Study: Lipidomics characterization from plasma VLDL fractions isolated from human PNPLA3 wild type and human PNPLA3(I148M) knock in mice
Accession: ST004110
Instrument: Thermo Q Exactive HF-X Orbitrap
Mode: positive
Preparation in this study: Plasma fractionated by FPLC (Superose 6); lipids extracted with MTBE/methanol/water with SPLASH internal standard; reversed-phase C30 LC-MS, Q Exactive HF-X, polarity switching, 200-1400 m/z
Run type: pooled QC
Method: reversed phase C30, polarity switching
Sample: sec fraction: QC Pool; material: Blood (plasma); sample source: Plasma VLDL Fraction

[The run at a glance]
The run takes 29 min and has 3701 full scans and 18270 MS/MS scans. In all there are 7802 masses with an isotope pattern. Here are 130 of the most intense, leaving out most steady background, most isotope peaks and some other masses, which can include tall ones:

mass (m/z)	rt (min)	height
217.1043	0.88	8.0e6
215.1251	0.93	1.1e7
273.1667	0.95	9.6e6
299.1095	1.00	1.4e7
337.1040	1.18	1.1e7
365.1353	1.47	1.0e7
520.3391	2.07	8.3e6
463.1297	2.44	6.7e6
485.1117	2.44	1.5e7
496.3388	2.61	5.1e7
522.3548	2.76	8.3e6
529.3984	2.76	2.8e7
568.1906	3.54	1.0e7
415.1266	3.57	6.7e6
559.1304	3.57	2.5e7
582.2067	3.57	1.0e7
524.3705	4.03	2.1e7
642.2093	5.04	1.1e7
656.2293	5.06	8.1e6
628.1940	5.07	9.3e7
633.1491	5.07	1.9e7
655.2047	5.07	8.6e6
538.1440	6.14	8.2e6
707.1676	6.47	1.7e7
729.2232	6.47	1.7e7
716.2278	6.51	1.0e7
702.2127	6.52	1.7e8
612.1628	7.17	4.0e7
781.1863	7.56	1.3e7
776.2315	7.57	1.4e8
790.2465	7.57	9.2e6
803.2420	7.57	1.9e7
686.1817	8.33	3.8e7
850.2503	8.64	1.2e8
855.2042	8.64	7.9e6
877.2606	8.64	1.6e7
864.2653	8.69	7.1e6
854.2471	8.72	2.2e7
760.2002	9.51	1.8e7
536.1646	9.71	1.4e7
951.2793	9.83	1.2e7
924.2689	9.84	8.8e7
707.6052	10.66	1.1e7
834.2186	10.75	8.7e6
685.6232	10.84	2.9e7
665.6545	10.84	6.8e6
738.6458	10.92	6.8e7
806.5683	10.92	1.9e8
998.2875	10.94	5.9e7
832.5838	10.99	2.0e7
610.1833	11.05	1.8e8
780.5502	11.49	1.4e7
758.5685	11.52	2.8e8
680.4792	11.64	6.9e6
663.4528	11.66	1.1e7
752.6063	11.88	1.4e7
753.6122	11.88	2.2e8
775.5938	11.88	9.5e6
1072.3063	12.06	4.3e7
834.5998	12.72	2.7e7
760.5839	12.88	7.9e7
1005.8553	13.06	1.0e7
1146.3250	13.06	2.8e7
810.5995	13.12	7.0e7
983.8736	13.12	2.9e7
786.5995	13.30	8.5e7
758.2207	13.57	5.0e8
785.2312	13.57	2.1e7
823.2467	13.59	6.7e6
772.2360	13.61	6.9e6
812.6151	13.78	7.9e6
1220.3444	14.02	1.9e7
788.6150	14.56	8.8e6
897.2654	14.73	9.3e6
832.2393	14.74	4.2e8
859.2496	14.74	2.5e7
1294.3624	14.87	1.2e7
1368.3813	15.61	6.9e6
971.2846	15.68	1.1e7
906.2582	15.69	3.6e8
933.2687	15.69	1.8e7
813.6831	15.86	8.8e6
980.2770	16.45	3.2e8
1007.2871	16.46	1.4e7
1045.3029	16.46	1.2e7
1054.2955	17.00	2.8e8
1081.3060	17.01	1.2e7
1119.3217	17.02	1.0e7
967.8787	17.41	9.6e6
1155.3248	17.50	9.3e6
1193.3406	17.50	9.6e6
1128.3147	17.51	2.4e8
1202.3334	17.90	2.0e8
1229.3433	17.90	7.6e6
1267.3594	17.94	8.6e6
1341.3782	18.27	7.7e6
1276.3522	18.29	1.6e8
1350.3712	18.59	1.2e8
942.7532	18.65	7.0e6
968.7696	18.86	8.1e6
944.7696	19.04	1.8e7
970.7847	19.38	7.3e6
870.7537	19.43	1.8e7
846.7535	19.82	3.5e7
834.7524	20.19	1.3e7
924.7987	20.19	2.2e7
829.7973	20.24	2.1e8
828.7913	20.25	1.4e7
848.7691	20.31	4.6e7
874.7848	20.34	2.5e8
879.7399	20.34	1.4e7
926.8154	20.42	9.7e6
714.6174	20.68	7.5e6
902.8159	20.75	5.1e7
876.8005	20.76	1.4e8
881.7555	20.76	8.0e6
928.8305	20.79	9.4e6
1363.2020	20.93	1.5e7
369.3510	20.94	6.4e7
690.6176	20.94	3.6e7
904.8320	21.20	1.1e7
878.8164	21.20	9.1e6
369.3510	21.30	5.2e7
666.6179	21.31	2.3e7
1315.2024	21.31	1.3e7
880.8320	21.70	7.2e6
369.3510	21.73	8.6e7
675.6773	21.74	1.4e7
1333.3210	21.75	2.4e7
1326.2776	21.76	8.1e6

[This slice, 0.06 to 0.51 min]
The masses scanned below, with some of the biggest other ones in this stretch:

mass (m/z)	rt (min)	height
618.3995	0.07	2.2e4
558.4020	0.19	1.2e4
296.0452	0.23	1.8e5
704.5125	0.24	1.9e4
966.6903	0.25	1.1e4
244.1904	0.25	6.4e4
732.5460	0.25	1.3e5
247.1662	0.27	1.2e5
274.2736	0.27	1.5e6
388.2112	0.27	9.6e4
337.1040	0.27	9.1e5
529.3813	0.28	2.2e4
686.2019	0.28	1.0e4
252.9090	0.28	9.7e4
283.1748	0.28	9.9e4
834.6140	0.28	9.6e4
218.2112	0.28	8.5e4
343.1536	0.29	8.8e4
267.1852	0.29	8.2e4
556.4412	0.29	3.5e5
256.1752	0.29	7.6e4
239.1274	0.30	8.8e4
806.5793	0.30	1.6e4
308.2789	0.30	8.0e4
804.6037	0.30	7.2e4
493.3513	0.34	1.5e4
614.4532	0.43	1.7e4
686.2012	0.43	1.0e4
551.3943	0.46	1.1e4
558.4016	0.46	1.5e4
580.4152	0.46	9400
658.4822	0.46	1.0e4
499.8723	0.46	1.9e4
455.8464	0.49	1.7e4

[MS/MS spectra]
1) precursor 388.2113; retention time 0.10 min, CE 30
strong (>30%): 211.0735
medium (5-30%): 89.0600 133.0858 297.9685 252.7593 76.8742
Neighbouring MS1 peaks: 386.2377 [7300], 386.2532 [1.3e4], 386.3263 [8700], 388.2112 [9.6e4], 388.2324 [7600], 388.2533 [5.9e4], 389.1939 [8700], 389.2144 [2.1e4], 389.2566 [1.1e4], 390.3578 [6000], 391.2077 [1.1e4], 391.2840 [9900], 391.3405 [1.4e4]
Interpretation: Small ions: 133.0858 C6H13O3+, 89.0600 C4H9O2+. No formula scored well. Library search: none.

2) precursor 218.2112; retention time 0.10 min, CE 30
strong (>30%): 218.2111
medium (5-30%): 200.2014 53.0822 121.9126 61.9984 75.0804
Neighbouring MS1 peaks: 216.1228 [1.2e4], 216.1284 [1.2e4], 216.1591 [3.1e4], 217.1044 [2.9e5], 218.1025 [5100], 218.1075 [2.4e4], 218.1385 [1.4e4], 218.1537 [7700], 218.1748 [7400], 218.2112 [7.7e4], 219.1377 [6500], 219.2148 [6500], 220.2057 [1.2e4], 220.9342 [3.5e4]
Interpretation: Ion formula probably C12H28NO2+.

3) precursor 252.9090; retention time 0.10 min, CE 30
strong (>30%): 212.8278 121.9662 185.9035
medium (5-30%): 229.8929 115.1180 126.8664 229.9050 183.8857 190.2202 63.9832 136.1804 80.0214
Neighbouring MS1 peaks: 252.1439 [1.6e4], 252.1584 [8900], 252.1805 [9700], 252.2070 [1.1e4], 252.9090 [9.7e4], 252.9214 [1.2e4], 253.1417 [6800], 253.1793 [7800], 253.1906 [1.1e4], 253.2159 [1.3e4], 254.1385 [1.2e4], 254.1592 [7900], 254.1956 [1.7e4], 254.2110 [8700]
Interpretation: Likely inorganic or metal-containing ion. Confidence 0.65.

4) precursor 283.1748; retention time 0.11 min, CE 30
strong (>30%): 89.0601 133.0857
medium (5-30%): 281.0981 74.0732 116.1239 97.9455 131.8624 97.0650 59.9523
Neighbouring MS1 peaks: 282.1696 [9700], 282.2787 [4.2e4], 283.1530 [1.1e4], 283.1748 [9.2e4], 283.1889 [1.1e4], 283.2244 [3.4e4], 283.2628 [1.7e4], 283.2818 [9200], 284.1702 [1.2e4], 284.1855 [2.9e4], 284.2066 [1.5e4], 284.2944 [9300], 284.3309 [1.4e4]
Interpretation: Tentatively Hexaethylene glycol, OCCOCCOCCOCCOCCOCCO (C12H26O7, [M+H]+). Confidence 0.64. Likely class: Organooxygen compounds. The spectrum may be mixed.
Assigned peaks: 133.0857 C6H13O3+ | 97.0650 C6H9O+ | 89.0601 C4H9O2+
Possible structures for C12H26O7 [M+H]+ (probability): Hexaethylene glycol, OCCOCCOCCOCCOCCOCCO 64% | none of these 36%

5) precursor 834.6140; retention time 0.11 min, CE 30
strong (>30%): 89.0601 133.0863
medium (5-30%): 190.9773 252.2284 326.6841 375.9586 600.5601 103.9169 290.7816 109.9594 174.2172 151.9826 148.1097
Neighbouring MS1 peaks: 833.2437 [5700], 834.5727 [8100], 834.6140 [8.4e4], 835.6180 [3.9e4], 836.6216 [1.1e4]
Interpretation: Small ions: 133.0863 C6H13O3+, 89.0601 C4H9O2+. No formula scored well. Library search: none.

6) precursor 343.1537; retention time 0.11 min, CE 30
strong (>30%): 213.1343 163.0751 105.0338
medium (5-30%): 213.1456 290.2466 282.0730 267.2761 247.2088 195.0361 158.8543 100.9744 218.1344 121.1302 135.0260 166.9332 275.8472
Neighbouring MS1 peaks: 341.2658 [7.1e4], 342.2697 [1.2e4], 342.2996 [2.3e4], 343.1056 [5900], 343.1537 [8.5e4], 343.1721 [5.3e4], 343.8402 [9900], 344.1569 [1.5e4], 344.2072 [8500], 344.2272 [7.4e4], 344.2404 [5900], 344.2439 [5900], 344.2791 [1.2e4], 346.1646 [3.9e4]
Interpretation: Ion formula probably C20H23O5+. This scan alone may not settle the call. Much of the strong signal is not assigned to this ion.

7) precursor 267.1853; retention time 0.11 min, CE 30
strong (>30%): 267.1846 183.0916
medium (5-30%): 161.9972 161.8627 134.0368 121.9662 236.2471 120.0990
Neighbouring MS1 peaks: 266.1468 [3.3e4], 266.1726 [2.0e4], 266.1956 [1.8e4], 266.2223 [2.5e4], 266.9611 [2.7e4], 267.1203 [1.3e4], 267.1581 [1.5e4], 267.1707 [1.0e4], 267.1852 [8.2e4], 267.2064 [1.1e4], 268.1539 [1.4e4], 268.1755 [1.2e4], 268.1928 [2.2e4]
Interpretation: Ion formula probably C18H23N2+. This scan alone may not settle the call. The spectrum may be mixed.

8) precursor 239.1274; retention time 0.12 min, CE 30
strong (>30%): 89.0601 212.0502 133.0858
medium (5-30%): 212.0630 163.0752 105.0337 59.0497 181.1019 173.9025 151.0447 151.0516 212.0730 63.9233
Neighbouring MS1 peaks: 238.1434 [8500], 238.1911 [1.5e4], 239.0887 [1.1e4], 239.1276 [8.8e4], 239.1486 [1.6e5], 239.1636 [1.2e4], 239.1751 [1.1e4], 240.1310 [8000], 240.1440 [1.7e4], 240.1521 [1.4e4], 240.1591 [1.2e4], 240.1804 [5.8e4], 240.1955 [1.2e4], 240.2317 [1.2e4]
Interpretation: Ion formula probably C13H19O4+. Confidence 0.69. The spectrum may be mixed.
Assigned peaks: 163.0752 C10H11O2+ loss of C3H8O2 | 133.0858 C6H13O3+ | 105.0337 C7H5O+ | 89.0601 C4H9O2+ | 59.0497 C3H7O+

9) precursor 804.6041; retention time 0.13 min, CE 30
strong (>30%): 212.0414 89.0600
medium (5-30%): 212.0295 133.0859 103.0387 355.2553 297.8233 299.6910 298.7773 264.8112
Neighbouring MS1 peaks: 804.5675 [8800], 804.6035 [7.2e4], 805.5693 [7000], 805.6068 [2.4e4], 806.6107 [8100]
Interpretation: Small ions: 133.0859 C6H13O3+, 103.0387 C4H7O3+, 89.0600 C4H9O2+. No formula scored well. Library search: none.

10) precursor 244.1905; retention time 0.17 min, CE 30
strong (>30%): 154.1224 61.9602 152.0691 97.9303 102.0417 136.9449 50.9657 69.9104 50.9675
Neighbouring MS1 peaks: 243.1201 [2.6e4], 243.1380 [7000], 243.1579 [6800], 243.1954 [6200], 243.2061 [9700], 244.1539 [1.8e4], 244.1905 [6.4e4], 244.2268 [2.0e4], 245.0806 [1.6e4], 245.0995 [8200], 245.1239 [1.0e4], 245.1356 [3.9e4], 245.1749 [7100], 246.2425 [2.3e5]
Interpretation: Ion formula probably C13H26NO3+. Much of the strong signal is not assigned to this ion.

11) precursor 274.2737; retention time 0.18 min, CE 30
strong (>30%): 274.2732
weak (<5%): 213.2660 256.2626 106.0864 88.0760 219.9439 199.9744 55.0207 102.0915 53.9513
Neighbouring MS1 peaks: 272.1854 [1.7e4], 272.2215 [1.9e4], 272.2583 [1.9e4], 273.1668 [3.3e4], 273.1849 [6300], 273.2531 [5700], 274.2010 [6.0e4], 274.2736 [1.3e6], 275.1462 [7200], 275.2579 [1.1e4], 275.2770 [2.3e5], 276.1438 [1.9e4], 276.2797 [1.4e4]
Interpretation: Composition C16H36NO2+; not identified further.

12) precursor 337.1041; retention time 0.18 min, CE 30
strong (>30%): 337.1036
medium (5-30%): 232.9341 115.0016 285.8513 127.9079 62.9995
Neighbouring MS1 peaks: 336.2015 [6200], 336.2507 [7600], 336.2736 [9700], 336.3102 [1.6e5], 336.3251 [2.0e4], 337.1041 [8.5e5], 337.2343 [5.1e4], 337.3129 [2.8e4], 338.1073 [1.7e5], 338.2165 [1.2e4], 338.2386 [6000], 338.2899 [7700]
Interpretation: Ion formula probably C18H18NaO5+. This ion alone may not settle the call.

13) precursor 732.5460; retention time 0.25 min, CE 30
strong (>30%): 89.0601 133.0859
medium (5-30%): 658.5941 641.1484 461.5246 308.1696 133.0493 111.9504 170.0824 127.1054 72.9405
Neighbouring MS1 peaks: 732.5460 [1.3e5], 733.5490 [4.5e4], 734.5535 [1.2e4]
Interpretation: C36H78NO13+; most likely C36H74O13 as [M+NH4]+. No structure assigned. Confidence 0.75.
Assigned peaks: 133.0859 C6H13O3+ | 133.0493 C5H9O4+ | 89.0601 C4H9O2+
Possible structures for C36H74O13 [M+NH4]+ (probability): CCCCCCCCCCCCOCCOCCOCCOCCOCCOCCOCCOCCOCCOCCOCCOCCO 39% | CCCCCCOCCOCCOCCOCCOCCOCCOCCOCCOCCOCCOCCOCCOCCCCCC 3% | CCCCCCCOCCOCCOCCOCCOCCOCCOCCOCCOCCOCCOCCOCCOCCCCC 3% | none of these 55%

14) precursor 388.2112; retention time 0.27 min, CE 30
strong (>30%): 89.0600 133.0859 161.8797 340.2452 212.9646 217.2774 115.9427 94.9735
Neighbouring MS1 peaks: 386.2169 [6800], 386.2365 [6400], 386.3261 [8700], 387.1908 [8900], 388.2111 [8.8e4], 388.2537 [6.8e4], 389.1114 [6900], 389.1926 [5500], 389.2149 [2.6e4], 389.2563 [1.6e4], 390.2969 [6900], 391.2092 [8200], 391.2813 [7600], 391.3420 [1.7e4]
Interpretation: Ion formula probably C22H30NO5+. Much of the strong signal is not assigned to this ion.

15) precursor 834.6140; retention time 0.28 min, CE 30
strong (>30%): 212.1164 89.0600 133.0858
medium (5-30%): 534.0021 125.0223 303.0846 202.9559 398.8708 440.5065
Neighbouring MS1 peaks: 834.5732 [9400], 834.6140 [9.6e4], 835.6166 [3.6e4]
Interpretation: Small ions: 133.0858 C6H13O3+, 89.0600 C4H9O2+. No formula scored well. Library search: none.

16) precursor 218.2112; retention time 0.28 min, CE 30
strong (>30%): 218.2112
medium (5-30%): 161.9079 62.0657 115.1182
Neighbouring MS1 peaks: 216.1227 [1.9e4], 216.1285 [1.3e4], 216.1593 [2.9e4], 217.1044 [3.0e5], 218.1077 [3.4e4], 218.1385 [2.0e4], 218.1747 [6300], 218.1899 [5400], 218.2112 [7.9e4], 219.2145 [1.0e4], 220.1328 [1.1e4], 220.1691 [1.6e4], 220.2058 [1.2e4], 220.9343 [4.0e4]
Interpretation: Ion formula probably C12H28NO2+. This scan alone may not settle the call.

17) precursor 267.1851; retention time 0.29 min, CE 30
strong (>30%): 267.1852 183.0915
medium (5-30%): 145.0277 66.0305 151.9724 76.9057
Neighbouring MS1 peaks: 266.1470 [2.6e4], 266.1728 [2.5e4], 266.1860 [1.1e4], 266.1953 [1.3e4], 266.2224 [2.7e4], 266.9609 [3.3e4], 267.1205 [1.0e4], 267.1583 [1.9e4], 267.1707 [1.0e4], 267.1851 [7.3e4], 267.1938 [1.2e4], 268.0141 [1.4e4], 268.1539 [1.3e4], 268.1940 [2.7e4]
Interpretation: Ion formula probably C18H23N2+. The spectrum may be mixed.

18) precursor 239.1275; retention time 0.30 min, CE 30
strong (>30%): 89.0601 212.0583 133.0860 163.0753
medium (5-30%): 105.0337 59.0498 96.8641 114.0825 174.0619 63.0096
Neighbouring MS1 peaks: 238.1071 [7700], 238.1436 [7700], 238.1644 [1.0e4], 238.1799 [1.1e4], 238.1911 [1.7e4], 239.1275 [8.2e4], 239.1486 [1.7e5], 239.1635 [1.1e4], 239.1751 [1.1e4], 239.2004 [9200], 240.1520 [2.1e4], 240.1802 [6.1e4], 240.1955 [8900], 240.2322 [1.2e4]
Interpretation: Ion formula probably C13H19O4+. Confidence 0.69. The spectrum may be mixed.
Assigned peaks: 163.0753 C10H11O2+ loss of C3H8O2 | 133.0860 C6H13O3+ | 105.0337 C7H5O+ | 89.0601 C4H9O2+ | 59.0498 C3H7O+

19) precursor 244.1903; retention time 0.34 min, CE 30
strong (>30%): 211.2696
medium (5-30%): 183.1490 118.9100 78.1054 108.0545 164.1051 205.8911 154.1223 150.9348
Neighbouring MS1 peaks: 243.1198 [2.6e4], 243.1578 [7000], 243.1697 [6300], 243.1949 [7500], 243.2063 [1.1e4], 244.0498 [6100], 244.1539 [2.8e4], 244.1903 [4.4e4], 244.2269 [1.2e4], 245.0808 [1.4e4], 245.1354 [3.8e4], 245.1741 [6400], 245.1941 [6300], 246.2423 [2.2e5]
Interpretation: Ion formula probably C13H26NO3+. Much of the strong signal is not assigned to this ion. The spectrum may be mixed.

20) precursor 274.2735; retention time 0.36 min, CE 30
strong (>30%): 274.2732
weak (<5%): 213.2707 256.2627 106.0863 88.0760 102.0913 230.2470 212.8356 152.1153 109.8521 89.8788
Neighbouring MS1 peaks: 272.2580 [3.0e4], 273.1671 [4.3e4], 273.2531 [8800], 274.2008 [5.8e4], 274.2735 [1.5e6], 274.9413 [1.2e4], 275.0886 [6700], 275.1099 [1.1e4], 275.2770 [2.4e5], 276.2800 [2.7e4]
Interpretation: Composition C16H36NO2+; not identified further.

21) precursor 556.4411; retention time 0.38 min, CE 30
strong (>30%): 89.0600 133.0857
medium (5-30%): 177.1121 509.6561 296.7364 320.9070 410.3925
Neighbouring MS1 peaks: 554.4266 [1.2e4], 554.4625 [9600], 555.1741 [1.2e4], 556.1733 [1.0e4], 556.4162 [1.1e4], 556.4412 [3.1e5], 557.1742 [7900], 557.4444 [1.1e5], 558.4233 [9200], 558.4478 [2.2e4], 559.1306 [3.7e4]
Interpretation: [M+NH4]+ of C28H58O9; a weak lead is Octaethylene glycol monododecyl ether, CCCCCCCCCCCCOCCOCCOCCOCCOCCOCCOCCOCCO or something close to it. Confidence 0.52. Likely class: Organooxygen compounds.
Assigned peaks: 177.1121 C8H17O4+ | 133.0857 C6H13O3+ | 89.0600 C4H9O2+
Possible structures for C28H58O9 [M+NH4]+ (probability): Octaethylene glycol monododecyl ether, CCCCCCCCCCCCOCCOCCOCCOCCOCCOCCOCCOCCO 40% | none of these 60%

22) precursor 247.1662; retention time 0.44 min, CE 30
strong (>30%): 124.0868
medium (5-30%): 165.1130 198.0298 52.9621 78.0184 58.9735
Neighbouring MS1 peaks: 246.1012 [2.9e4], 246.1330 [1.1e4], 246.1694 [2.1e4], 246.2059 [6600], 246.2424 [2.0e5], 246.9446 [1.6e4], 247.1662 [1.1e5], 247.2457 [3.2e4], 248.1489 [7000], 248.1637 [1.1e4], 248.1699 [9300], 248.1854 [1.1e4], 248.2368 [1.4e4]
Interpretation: Possibly a dimer of the ion at 124.0868. Small ions: 124.0868 C6H10N3+. Formula candidates: C12H19N6+ 0.32. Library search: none.

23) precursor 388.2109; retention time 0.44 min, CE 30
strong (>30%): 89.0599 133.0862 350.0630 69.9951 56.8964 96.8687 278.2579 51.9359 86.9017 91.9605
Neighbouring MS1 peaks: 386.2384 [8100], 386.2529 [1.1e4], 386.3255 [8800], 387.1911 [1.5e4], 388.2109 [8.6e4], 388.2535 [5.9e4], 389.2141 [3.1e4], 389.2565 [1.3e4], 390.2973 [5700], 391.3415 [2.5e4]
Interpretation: Ion formula probably C22H30NO5+. Much of the strong signal is not assigned to this ion.

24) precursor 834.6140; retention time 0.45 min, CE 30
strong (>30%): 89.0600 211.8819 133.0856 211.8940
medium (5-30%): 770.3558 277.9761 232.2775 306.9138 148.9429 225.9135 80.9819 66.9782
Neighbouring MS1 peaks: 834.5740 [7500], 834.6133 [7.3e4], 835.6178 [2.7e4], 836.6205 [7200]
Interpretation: Small ions: 133.0856 C6H13O3+, 89.0600 C4H9O2+. No formula scored well. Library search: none.

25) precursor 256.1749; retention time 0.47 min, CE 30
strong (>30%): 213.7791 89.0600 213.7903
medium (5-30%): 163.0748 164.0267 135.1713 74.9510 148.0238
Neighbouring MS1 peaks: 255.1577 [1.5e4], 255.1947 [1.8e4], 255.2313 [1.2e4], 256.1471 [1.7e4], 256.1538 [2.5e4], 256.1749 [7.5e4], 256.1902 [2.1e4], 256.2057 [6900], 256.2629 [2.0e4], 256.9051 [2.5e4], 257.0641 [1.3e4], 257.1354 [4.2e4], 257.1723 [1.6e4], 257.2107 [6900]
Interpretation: Composition C10H26NO6+; not identified further. This ion alone may not settle the call. Much of the strong signal is not assigned to this ion. The spectrum may be mixed.

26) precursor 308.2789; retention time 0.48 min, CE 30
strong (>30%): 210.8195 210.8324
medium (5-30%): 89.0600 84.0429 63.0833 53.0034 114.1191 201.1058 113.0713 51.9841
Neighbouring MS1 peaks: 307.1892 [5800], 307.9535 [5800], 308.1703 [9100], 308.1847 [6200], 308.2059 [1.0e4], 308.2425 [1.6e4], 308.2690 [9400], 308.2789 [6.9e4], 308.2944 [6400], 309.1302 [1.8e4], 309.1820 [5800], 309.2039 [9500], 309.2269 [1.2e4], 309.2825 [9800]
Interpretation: Small ions: 89.0600 C4H9O2+. No formula scored well. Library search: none.

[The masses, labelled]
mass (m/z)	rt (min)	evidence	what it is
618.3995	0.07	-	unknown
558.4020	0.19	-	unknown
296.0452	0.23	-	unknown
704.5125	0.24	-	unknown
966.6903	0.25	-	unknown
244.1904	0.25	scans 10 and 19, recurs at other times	tentatively C13H26NO3+ (the spectrum may be mixed) (perhaps background, or a peak's tail)
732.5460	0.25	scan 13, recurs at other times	probably C36H74O13 [M+NH4]+ (perhaps background, or a peak's tail)
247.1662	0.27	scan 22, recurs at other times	unknown (perhaps background, or a peak's tail)
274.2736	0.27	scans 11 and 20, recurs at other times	probably C16H36NO2+ (perhaps background, or a peak's tail)
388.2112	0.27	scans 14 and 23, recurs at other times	tentatively C22H30NO5+ (the spectrum may be mixed) (perhaps background, or a peak's tail)
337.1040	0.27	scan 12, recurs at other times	tentatively C18H18NaO5+ (perhaps background, or a peak's tail)
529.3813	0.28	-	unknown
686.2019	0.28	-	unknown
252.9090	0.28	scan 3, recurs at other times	probably an inorganic or metal-containing ion (perhaps background, or a peak's tail)
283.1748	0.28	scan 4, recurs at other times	tentatively Hexaethylene glycol, C12H26O7 [M+H]+ (the spectrum may be mixed), usually a lab contaminant (perhaps background, or a peak's tail)
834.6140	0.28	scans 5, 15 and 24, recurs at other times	unknown (perhaps background, or a peak's tail)
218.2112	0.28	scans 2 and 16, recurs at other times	tentatively C12H28NO2+ (perhaps background, or a peak's tail)
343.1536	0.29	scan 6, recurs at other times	tentatively C20H23O5+ (the spectrum may be mixed) (perhaps background, or a peak's tail)
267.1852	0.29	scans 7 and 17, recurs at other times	tentatively C18H23N2+ (the spectrum may be mixed) (perhaps background, or a peak's tail)
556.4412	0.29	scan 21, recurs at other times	tentatively Octaethylene glycol monododecyl ether or an isomer, C28H58O9 [M+NH4]+, usually a lab contaminant (perhaps background, or a peak's tail)
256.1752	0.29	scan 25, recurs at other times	probably C10H26NO6+ (the spectrum may be mixed) (perhaps background, or a peak's tail)
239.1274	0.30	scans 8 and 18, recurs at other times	tentatively C13H19O4+ (the spectrum may be mixed) (perhaps background, or a peak's tail)
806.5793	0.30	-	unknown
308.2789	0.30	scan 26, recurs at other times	unknown (perhaps background, or a peak's tail)
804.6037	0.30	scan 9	unknown
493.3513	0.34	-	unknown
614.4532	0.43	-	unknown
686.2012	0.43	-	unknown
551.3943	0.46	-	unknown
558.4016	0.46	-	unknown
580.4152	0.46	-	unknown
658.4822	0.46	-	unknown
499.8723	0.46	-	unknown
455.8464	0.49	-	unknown